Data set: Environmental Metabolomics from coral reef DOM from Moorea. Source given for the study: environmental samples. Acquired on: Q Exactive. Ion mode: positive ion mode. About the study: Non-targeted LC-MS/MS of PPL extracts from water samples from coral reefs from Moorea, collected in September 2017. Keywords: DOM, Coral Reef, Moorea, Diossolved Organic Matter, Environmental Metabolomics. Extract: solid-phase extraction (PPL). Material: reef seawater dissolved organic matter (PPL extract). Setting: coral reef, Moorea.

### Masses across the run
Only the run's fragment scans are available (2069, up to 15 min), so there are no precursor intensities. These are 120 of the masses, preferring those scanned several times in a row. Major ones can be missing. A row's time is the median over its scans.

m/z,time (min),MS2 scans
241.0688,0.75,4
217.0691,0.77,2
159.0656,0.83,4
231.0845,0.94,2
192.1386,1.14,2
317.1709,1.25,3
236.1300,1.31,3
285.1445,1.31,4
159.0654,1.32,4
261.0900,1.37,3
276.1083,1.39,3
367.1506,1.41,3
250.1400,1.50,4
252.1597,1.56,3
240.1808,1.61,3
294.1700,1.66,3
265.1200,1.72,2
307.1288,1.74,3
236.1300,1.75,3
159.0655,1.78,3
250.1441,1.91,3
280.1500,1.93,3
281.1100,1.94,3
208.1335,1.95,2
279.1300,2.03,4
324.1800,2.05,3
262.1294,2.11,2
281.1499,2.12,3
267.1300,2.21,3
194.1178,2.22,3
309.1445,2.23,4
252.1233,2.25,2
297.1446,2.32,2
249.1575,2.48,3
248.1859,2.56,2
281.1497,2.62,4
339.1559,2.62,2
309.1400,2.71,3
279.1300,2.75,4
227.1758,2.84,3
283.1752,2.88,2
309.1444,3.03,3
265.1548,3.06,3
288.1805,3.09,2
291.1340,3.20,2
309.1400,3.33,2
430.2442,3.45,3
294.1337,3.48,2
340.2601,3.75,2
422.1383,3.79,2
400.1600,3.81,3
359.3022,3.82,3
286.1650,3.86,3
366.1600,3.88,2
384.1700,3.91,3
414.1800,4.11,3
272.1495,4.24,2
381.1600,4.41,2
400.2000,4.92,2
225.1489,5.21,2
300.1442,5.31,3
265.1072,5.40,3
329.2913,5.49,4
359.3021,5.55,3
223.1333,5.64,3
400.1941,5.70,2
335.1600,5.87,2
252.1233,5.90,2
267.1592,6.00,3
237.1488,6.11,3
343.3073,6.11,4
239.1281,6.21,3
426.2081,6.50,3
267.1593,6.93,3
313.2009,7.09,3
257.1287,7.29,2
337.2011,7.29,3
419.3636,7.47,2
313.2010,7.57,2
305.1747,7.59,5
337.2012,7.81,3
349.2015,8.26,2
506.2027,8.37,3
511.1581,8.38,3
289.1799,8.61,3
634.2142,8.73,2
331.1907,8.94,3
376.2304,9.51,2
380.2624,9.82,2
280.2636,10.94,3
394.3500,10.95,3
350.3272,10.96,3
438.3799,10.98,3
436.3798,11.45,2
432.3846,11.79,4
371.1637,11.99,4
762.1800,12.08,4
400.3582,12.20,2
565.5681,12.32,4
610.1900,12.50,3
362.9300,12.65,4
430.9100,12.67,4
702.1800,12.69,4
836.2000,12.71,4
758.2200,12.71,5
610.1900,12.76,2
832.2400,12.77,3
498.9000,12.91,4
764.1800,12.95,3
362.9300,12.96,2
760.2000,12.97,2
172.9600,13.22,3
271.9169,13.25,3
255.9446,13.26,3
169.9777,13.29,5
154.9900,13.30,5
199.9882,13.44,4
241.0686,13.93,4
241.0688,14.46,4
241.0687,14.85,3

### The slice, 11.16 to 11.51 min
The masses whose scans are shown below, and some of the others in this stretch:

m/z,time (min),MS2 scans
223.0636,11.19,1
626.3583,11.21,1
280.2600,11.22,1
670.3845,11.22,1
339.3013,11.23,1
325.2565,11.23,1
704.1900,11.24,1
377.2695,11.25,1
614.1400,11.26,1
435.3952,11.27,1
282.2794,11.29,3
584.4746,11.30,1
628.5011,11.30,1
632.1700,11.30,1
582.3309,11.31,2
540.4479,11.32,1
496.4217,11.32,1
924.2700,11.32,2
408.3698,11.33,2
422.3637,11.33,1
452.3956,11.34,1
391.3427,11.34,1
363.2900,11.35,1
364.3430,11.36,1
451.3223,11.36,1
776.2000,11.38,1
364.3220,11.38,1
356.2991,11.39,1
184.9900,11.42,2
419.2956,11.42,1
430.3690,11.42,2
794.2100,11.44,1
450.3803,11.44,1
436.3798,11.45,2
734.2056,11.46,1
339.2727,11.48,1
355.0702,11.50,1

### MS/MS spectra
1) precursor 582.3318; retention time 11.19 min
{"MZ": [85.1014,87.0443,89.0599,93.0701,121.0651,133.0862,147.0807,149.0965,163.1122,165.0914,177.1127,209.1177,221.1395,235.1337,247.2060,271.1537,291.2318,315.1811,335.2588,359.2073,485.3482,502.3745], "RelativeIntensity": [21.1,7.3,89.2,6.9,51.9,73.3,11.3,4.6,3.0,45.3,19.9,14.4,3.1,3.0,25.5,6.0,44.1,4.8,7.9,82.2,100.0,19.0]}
Likely formula C27H48O10S ([M+NH4]+, ion C27H52NO10S+). Estimated probability 0.97. Likely class: Benzene and substituted derivatives.
Structure candidates for C27H48O10S [M+NH4]+, most likely first: CCCCCCCCCc1ccc(OCCOCCOCCOCCOCCOCCOS(=O)(=O)O)cc1 (0.12) | CCCCCCC(C)(C)c1ccc(OCCOCCOCCOCCOCCOCCOS(=O)(=O)O)cc1 (in silico) (0.04) | other (0.84)
Peak formulas, by exact mass: m/z 85.1014 C6H13+ | m/z 87.0443 C4H7O2+ | m/z 89.0599 C4H9O2+ | m/z 93.0701 C7H9+ | m/z 121.0651 C8H9O+ | m/z 133.0862 C6H13O3+ | m/z 147.0807 C10H11O+ | m/z 149.0965 C10H13O+ | m/z 165.0914 C10H13O2+ | m/z 177.1127 C8H17O4+ | m/z 209.1177 C12H17O3+ | m/z 247.2060 C17H27O+ | m/z 271.1537 C14H23O5+ | m/z 291.2318 C19H31O2+ | m/z 315.1811 C16H27O6+ | m/z 335.2588 C21H35O3+ | m/z 359.2073 C18H31O7+ | m/z 485.3482 C27H49O7+ loss of H3NO3S | m/z 502.3745 C27H52NO7+ loss of SO3

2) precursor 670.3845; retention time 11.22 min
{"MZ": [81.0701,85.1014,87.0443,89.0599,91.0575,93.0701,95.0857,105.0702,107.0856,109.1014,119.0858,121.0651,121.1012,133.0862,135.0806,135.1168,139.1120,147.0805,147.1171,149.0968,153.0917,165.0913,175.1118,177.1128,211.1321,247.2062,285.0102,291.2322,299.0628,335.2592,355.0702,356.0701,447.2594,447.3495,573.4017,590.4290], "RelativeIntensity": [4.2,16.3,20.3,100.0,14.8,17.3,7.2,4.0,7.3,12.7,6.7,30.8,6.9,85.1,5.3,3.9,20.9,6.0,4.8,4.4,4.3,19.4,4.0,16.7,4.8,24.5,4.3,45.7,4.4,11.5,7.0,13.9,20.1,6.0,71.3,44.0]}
Tentatively CCCCCCCCCc1ccc(OCCOCCOCCOCCOCCOCCOCCOCCOS(=O)(=O)O)cc1 (C31H56O12S, [M+NH4]+). Estimated probability 0.58.
Structure candidates for C31H56O12S [M+NH4]+, most likely first: CCCCCCCCCc1ccc(OCCOCCOCCOCCOCCOCCOCCOCCOS(=O)(=O)O)cc1 (0.58) | other (0.42)
Peak formulas, by exact mass: m/z 81.0701 C6H9+ | m/z 85.1014 C6H13+ | m/z 87.0443 C4H7O2+ | m/z 89.0599 C4H9O2+ | m/z 91.0575 C4H11S+ | m/z 93.0701 C7H9+ | m/z 95.0857 C7H11+ | m/z 107.0856 C8H11+ | m/z 109.1014 C8H13+ | m/z 119.0858 C9H11+ | m/z 121.0651 C8H9O+ | m/z 121.1012 C9H13+ | m/z 133.0862 C6H13O3+ | m/z 135.0806 C9H11O+ | m/z 139.1120 C9H15O+ | m/z 147.0805 C10H11O+ | m/z 147.1171 C11H15+ | m/z 149.0968 C10H13O+ | m/z 153.0917 C9H13O2+ | m/z 165.0913 C10H13O2+ | m/z 175.1118 C12H15O+ | m/z 177.1128 C8H17O4+ | m/z 247.2062 C17H27O+ | m/z 285.0102 C7H9O12+ | m/z 291.2322 C19H31O2+ | m/z 335.2592 C21H35O3+ | m/z 355.0702 C12H19O10S+ | m/z 447.2594 C22H39O9+ | m/z 573.4017 C31H57O9+ loss of H3NO3S

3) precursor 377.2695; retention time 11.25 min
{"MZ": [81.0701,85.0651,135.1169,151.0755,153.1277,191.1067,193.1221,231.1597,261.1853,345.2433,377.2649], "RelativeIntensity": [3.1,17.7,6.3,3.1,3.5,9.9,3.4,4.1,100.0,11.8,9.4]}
Ion formula C23H37O4+; adduct and structure open. Estimated probability 0.99.
Peak formulas, by exact mass: m/z 85.0651 C5H9O+ | m/z 135.1169 C10H15+ | m/z 191.1067 C12H15O2+ loss of C11H22O2 | m/z 231.1597 C12H23O4+ loss of C11H14 | m/z 261.1853 C17H25O2+ loss of C6H12O2 | m/z 345.2433 C22H33O3+ loss of CH4O | m/z 377.2649 C23H37O4+ precursor

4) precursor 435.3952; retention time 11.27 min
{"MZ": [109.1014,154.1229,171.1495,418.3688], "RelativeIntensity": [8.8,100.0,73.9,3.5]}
Ion formula C27H51N2O2+; adduct and structure open. Estimated probability 1.00.
Peak formulas, by exact mass: m/z 109.1014 C8H13+ | m/z 154.1229 C9H16NO+ | m/z 171.1495 C9H19N2O+

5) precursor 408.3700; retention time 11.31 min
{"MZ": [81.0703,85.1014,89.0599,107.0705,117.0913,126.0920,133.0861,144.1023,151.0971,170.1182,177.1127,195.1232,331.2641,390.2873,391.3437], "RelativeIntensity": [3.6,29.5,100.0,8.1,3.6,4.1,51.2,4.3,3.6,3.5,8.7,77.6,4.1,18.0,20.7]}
Losses from the precursor: NH3 to 391.3437. Fragments with one fitting formula: 133.0861 C6H13O3+, 107.0705 C4H11O3+, 89.0599 C4H9O2+, 85.1014 C6H13+. Possible markers: 133.0861 (polyethylene glycol unit), 89.0599 (polyethylene glycol unit). No formula scored well. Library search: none.

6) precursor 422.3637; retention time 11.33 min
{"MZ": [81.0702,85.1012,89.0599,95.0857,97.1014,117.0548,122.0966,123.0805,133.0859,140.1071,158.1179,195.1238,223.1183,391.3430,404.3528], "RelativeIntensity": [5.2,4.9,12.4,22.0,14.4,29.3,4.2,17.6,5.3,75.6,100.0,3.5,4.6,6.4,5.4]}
Likely formula C26H47NO3 ([M+H]+, ion C26H48NO3+). Estimated probability 0.76. Likely class: Fatty Acyls.
Peak formulas, by exact mass: m/z 81.0702 C6H9+ | m/z 85.1012 C6H13+ | m/z 95.0857 C7H11+ | m/z 97.1014 C7H13+ | m/z 117.0548 C5H9O3+ | m/z 122.0966 C8H12N+ | m/z 123.0805 C8H11O+ | m/z 140.1071 C8H14NO+ | m/z 158.1179 C8H16NO2+ | m/z 404.3528 C26H46NO2+ loss of H2O

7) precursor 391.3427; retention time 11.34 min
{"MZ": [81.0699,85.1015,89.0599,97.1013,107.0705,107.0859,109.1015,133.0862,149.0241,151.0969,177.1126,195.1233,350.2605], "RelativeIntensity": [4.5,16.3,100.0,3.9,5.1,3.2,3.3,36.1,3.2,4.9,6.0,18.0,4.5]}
[M+H]+ of C22H46O5; probably 2-[2-[2-(2-tetradecoxyethoxy)ethoxy]ethoxy]ethanol, CCCCCCCCCCCCCCOCCOCCOCCOCCO or a near isomer. Estimated probability 0.70. Likely class: Organooxygen compounds.
Peak formulas, by exact mass: m/z 81.0699 C6H9+ | m/z 85.1015 C6H13+ | m/z 107.0705 C4H11O3+ | m/z 151.0969 C6H15O4+ | m/z 195.1233 C8H19O5+ loss of C14H28

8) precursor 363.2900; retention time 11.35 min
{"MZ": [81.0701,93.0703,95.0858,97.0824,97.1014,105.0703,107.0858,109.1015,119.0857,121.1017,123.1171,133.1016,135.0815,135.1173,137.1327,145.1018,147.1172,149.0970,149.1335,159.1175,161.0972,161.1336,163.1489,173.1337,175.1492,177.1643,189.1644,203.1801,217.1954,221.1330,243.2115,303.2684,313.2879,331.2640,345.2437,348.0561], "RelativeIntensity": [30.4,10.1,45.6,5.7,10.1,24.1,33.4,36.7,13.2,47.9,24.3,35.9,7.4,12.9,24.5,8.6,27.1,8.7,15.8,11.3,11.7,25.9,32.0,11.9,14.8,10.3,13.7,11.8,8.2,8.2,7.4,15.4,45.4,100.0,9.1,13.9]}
Ion formula C23H39O3+; adduct and structure open. Estimated probability 0.99.
Peak formulas, by exact mass: m/z 81.0701 C6H9+ | m/z 93.0703 C7H9+ | m/z 95.0858 C7H11+ | m/z 97.1014 C7H13+ | m/z 105.0703 C8H9+ | m/z 107.0858 C8H11+ | m/z 109.1015 C8H13+ | m/z 119.0857 C9H11+ | m/z 121.1017 C9H13+ | m/z 123.1171 C9H15+ | m/z 133.1016 C10H13+ | m/z 135.0815 C9H11O+ | m/z 135.1173 C10H15+ | m/z 137.1327 C10H17+ | m/z 145.1018 C11H13+ | m/z 147.1172 C11H15+ | m/z 149.0970 C10H13O+ | m/z 149.1335 C11H17+ | m/z 159.1175 C12H15+ | m/z 161.0972 C11H13O+ | m/z 161.1336 C12H17+ | m/z 163.1489 C12H19+ | m/z 173.1337 C13H17+ loss of C10H22O3 | m/z 175.1492 C13H19+ loss of C10H20O3 | m/z 177.1643 C13H21+ loss of C10H18O3 | m/z 189.1644 C14H21+ loss of C9H18O3 | m/z 203.1801 C15H23+ loss of C8H16O3 | m/z 217.1954 C16H25+ loss of C7H14O3 | m/z 243.2115 C18H27+ loss of C5H12O3 | m/z 303.2684 C21H35O+ loss of C2H4O2 | m/z 331.2640 C22H35O2+ loss of CH4O

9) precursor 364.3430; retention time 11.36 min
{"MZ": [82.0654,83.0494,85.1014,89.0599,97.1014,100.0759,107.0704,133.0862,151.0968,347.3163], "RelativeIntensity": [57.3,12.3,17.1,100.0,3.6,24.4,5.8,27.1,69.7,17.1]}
Ion formula C20H46NO4+; adduct and structure open. Estimated probability 1.00. Likely class: Organooxygen compounds.
Peak formulas, by exact mass: m/z 83.0494 C5H7O+ | m/z 85.1014 C6H13+ | m/z 107.0704 C4H11O3+ | m/z 151.0968 C6H15O4+ | m/z 347.3163 C20H43O4+ loss of NH3

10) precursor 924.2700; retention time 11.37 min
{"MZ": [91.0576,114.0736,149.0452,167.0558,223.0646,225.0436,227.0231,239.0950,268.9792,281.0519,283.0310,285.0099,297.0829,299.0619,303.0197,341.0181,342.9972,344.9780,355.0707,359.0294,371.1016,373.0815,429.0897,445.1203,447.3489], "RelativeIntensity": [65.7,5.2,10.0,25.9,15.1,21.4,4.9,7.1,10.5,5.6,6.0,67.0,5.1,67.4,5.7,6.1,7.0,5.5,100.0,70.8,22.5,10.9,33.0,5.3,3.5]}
Likely siloxane background ion. Estimated probability 0.95.

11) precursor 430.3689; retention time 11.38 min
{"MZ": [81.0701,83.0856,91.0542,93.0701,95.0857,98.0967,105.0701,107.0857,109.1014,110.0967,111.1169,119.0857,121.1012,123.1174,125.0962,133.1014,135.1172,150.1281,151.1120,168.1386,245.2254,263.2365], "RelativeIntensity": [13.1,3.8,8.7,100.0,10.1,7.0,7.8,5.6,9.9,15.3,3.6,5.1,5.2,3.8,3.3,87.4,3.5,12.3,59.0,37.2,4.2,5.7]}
Ion formula C28H48NO2+; adduct and structure open. Estimated probability 1.00.
Peak formulas, by exact mass: m/z 81.0701 C6H9+ | m/z 91.0542 C7H7+ | m/z 93.0701 C7H9+ | m/z 95.0857 C7H11+ | m/z 98.0967 C6H12N+ | m/z 105.0701 C8H9+ | m/z 107.0857 C8H11+ | m/z 109.1014 C8H13+ | m/z 110.0967 C7H12N+ | m/z 119.0857 C9H11+ | m/z 121.1012 C9H13+ | m/z 133.1014 C10H13+ | m/z 150.1281 C10H16N+ | m/z 151.1120 C10H15O+ | m/z 168.1386 C10H18NO+ | m/z 263.2365 C18H31O+ loss of C10H17NO

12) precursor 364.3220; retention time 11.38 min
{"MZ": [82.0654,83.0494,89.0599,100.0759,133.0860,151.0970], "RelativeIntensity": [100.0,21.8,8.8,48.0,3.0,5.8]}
Ion formula C23H42NO2+; adduct and structure open. Estimated probability 0.99.
Peak formulas, by exact mass: m/z 82.0654 C5H8N+ | m/z 83.0494 C5H7O+ | m/z 100.0759 C5H10NO+

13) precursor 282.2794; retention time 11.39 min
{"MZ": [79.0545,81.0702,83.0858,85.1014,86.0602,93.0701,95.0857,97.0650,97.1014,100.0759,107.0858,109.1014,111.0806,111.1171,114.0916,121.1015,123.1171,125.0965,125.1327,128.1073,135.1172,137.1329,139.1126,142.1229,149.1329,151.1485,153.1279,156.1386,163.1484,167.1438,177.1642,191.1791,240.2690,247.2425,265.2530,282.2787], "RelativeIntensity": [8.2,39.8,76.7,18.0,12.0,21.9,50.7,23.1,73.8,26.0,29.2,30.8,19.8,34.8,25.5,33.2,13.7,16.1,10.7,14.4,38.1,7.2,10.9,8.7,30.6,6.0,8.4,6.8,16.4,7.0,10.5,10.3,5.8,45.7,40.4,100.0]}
A weak lead: FA 18:1 amide, C18H35NO, [M+H]+. Estimated probability 0.52.
Peak formulas, by exact mass: m/z 79.0545 C6H7+ | m/z 81.0702 C6H9+ | m/z 83.0858 C6H11+ loss of C12H25NO | m/z 85.1014 C6H13+ loss of C12H23NO | m/z 86.0602 C4H8NO+ loss of C14H28 | m/z 93.0701 C7H9+ | m/z 95.0857 C7H11+ loss of C11H25NO | m/z 97.0650 C6H9O+ loss of C12H27N | m/z 97.1014 C7H13+ loss of C11H23NO | m/z 100.0759 C5H10NO+ loss of C13H26 | m/z 107.0858 C8H11+ | m/z 109.1014 C8H13+ loss of C10H23NO | m/z 111.0806 C7H11O+ loss of C11H25N | m/z 111.1171 C8H15+ loss of C10H21NO | m/z 114.0916 C6H12NO+ loss of C12H24 | m/z 121.1015 C9H13+ | m/z 123.1171 C9H15+ loss of C9H21NO | m/z 125.0965 C8H13O+ loss of C10H23N | m/z 125.1327 C9H17+ loss of C9H19NO | m/z 128.1073 C7H14NO+ loss of C11H22 | m/z 135.1172 C10H15+ | m/z 137.1329 C10H17+ loss of C8H19NO | m/z 139.1126 C9H15O+ loss of C9H21N | m/z 142.1229 C8H16NO+ loss of C10H20 | m/z 149.1329 C11H17+ | m/z 151.1485 C11H19+ loss of C7H17NO | m/z 153.1279 C10H17O+ loss of C8H19N | m/z 156.1386 C9H18NO+ loss of C9H18 | m/z 167.1438 C11H19O+ loss of C7H17N | m/z 240.2690 C16H34N+ loss of C2H2O | m/z 247.2425 C18H31+ loss of H2O + NH3 | m/z 265.2530 C18H33O+ loss of NH3 | m/z 282.2787 C18H36NO+ precursor

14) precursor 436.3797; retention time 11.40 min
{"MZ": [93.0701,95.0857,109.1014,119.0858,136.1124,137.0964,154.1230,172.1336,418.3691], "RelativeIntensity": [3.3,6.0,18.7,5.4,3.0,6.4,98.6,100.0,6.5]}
Level 3: related to FA 18:1 amide of gamma-aminobutyric acid, with +C5H8 (+68.0626 Da). That gives C27H49NO3 ([M+H]+). Treat the relationship as a lead only.
Peak formulas, by exact mass: m/z 93.0701 C7H9+ | m/z 95.0857 C7H11+ | m/z 109.1014 C8H13+ | m/z 154.1230 C9H16NO+ | m/z 172.1336 C9H18NO2+

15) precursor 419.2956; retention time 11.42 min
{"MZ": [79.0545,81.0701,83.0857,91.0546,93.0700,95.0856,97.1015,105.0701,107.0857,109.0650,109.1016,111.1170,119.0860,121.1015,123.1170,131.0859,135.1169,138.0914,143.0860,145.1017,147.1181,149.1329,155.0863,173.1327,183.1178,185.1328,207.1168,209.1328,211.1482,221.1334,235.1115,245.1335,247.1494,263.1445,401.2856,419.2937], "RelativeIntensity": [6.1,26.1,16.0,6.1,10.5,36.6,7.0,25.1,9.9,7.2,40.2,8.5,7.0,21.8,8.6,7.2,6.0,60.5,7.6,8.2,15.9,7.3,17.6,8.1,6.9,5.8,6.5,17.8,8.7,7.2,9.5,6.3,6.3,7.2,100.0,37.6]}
Ion formula C29H39O2+; adduct and structure open. Estimated probability 0.91.
Peak formulas, by exact mass: m/z 79.0545 C6H7+ | m/z 81.0701 C6H9+ | m/z 83.0857 C6H11+ | m/z 91.0546 C7H7+ | m/z 93.0700 C7H9+ | m/z 95.0856 C7H11+ | m/z 97.1015 C7H13+ | m/z 105.0701 C8H9+ | m/z 107.0857 C8H11+ | m/z 109.0650 C7H9O+ | m/z 109.1016 C8H13+ | m/z 111.1170 C8H15+ | m/z 119.0860 C9H11+ | m/z 121.1015 C9H13+ | m/z 123.1170 C9H15+ | m/z 131.0859 C10H11+ | m/z 135.1169 C10H15+ | m/z 143.0860 C11H11+ | m/z 145.1017 C11H13+ | m/z 149.1329 C11H17+ | m/z 155.0863 C12H11+ | m/z 173.1327 C13H17+ | m/z 183.1178 C14H15+ | m/z 185.1328 C14H17+ | m/z 207.1168 C16H15+ | m/z 209.1328 C16H17+ | m/z 211.1482 C16H19+ | m/z 221.1334 C17H17+ loss of C12H22O2 | m/z 235.1115 C17H15O+ loss of C12H24O | m/z 245.1335 C19H17+ loss of C10H22O2 | m/z 247.1494 C19H19+ loss of C10H20O2 | m/z 401.2856 C29H37O+ loss of H2O | m/z 419.2937 C29H39O2+ precursor

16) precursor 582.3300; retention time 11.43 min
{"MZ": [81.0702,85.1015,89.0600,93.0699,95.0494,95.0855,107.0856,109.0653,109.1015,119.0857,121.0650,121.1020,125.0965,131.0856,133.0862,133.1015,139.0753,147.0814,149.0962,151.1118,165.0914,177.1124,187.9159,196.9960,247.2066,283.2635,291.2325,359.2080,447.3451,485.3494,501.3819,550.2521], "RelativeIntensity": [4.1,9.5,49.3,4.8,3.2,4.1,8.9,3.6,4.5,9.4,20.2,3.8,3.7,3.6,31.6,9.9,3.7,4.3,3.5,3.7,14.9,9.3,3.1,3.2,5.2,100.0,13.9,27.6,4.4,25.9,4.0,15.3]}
Fragments with one fitting formula: 165.0914 C10H13O2+, 133.1015 C10H13+, 133.0862 C6H13O3+, 121.0650 C8H9O+, 119.0857 C9H11+, 107.0856 C8H11+, 89.0600 C4H9O2+, 85.1015 C6H13+. Possible markers: 133.0862 (polyethylene glycol unit), 89.0600 (polyethylene glycol unit). Ranked ion formulas (unconfirmed): C27H52NO10S+ 0.09. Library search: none.

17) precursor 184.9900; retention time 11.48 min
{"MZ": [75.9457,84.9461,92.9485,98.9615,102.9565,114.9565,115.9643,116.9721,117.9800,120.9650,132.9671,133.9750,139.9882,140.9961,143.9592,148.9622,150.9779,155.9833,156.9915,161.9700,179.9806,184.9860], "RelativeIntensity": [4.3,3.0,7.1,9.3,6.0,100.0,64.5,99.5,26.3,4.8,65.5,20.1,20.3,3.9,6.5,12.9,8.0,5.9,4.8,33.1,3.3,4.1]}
Likely inorganic or metal-containing ion. Estimated probability 0.80.

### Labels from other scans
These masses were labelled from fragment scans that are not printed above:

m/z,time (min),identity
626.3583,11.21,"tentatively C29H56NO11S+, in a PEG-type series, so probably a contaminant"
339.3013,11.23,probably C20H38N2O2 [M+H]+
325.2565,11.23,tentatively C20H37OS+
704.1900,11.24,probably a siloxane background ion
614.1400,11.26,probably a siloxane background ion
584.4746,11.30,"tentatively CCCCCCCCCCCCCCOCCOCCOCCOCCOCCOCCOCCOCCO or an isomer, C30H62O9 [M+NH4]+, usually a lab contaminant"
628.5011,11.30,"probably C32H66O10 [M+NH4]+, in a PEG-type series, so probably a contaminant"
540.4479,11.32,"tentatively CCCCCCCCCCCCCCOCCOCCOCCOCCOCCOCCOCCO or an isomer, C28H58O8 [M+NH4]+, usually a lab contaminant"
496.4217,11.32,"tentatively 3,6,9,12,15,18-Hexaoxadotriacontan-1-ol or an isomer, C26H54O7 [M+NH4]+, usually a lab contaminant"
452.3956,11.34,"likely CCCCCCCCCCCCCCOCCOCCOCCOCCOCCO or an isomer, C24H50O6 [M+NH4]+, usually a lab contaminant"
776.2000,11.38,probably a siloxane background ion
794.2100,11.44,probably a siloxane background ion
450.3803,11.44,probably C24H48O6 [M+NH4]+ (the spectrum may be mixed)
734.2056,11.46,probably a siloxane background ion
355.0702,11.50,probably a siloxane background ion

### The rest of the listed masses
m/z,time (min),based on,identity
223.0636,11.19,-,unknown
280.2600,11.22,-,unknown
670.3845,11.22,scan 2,"tentatively CCCCCCCCCc1ccc(OCCOCCOCCOCCOCCOCCOCCOCCOS(=O)(=O)O)cc1, C31H56O12S [M+NH4]+, usually a lab contaminant"
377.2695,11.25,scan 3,C23H37O4+
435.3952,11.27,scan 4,C27H51N2O2+
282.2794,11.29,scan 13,"tentatively FA 18:1 amide, C18H35NO [M+H]+, usually a lab contaminant"
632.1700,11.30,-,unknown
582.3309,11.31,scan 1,"probably C27H48O10S [M+NH4]+, in a PEG-type series, so probably a contaminant"
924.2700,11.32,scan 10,probably a siloxane background ion
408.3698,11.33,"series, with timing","probably [M+NH4]+ of the molecule that gives 391.3427 (C22H46O5), usually a lab contaminant"
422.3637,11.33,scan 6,probably C26H47NO3 [M+H]+
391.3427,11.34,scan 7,"likely 2-[2-[2-(2-tetradecoxyethoxy)ethoxy]ethoxy]ethanol or an isomer, C22H46O5 [M+H]+, usually a lab contaminant"
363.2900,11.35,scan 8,C23H39O3+
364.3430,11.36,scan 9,"C20H46NO4+, in a PEG-type series, so probably a contaminant"
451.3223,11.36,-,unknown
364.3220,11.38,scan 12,C23H42NO2+
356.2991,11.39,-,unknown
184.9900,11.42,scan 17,probably an inorganic or metal-containing ion
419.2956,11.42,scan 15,C29H39O2+
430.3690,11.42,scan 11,C28H48NO2+
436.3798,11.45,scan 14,probably C27H49NO3 [M+H]+
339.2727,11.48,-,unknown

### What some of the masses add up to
- At 11.34 min, 2 masses probably come from one molecule, likely 2-[2-[2-(2-tetradecoxyethoxy)ethoxy]ethoxy]ethanol or an isomer (C22H46O5), usually a lab contaminant: 391.3427 [M+H]+ and 408.3698 [M+NH4]+.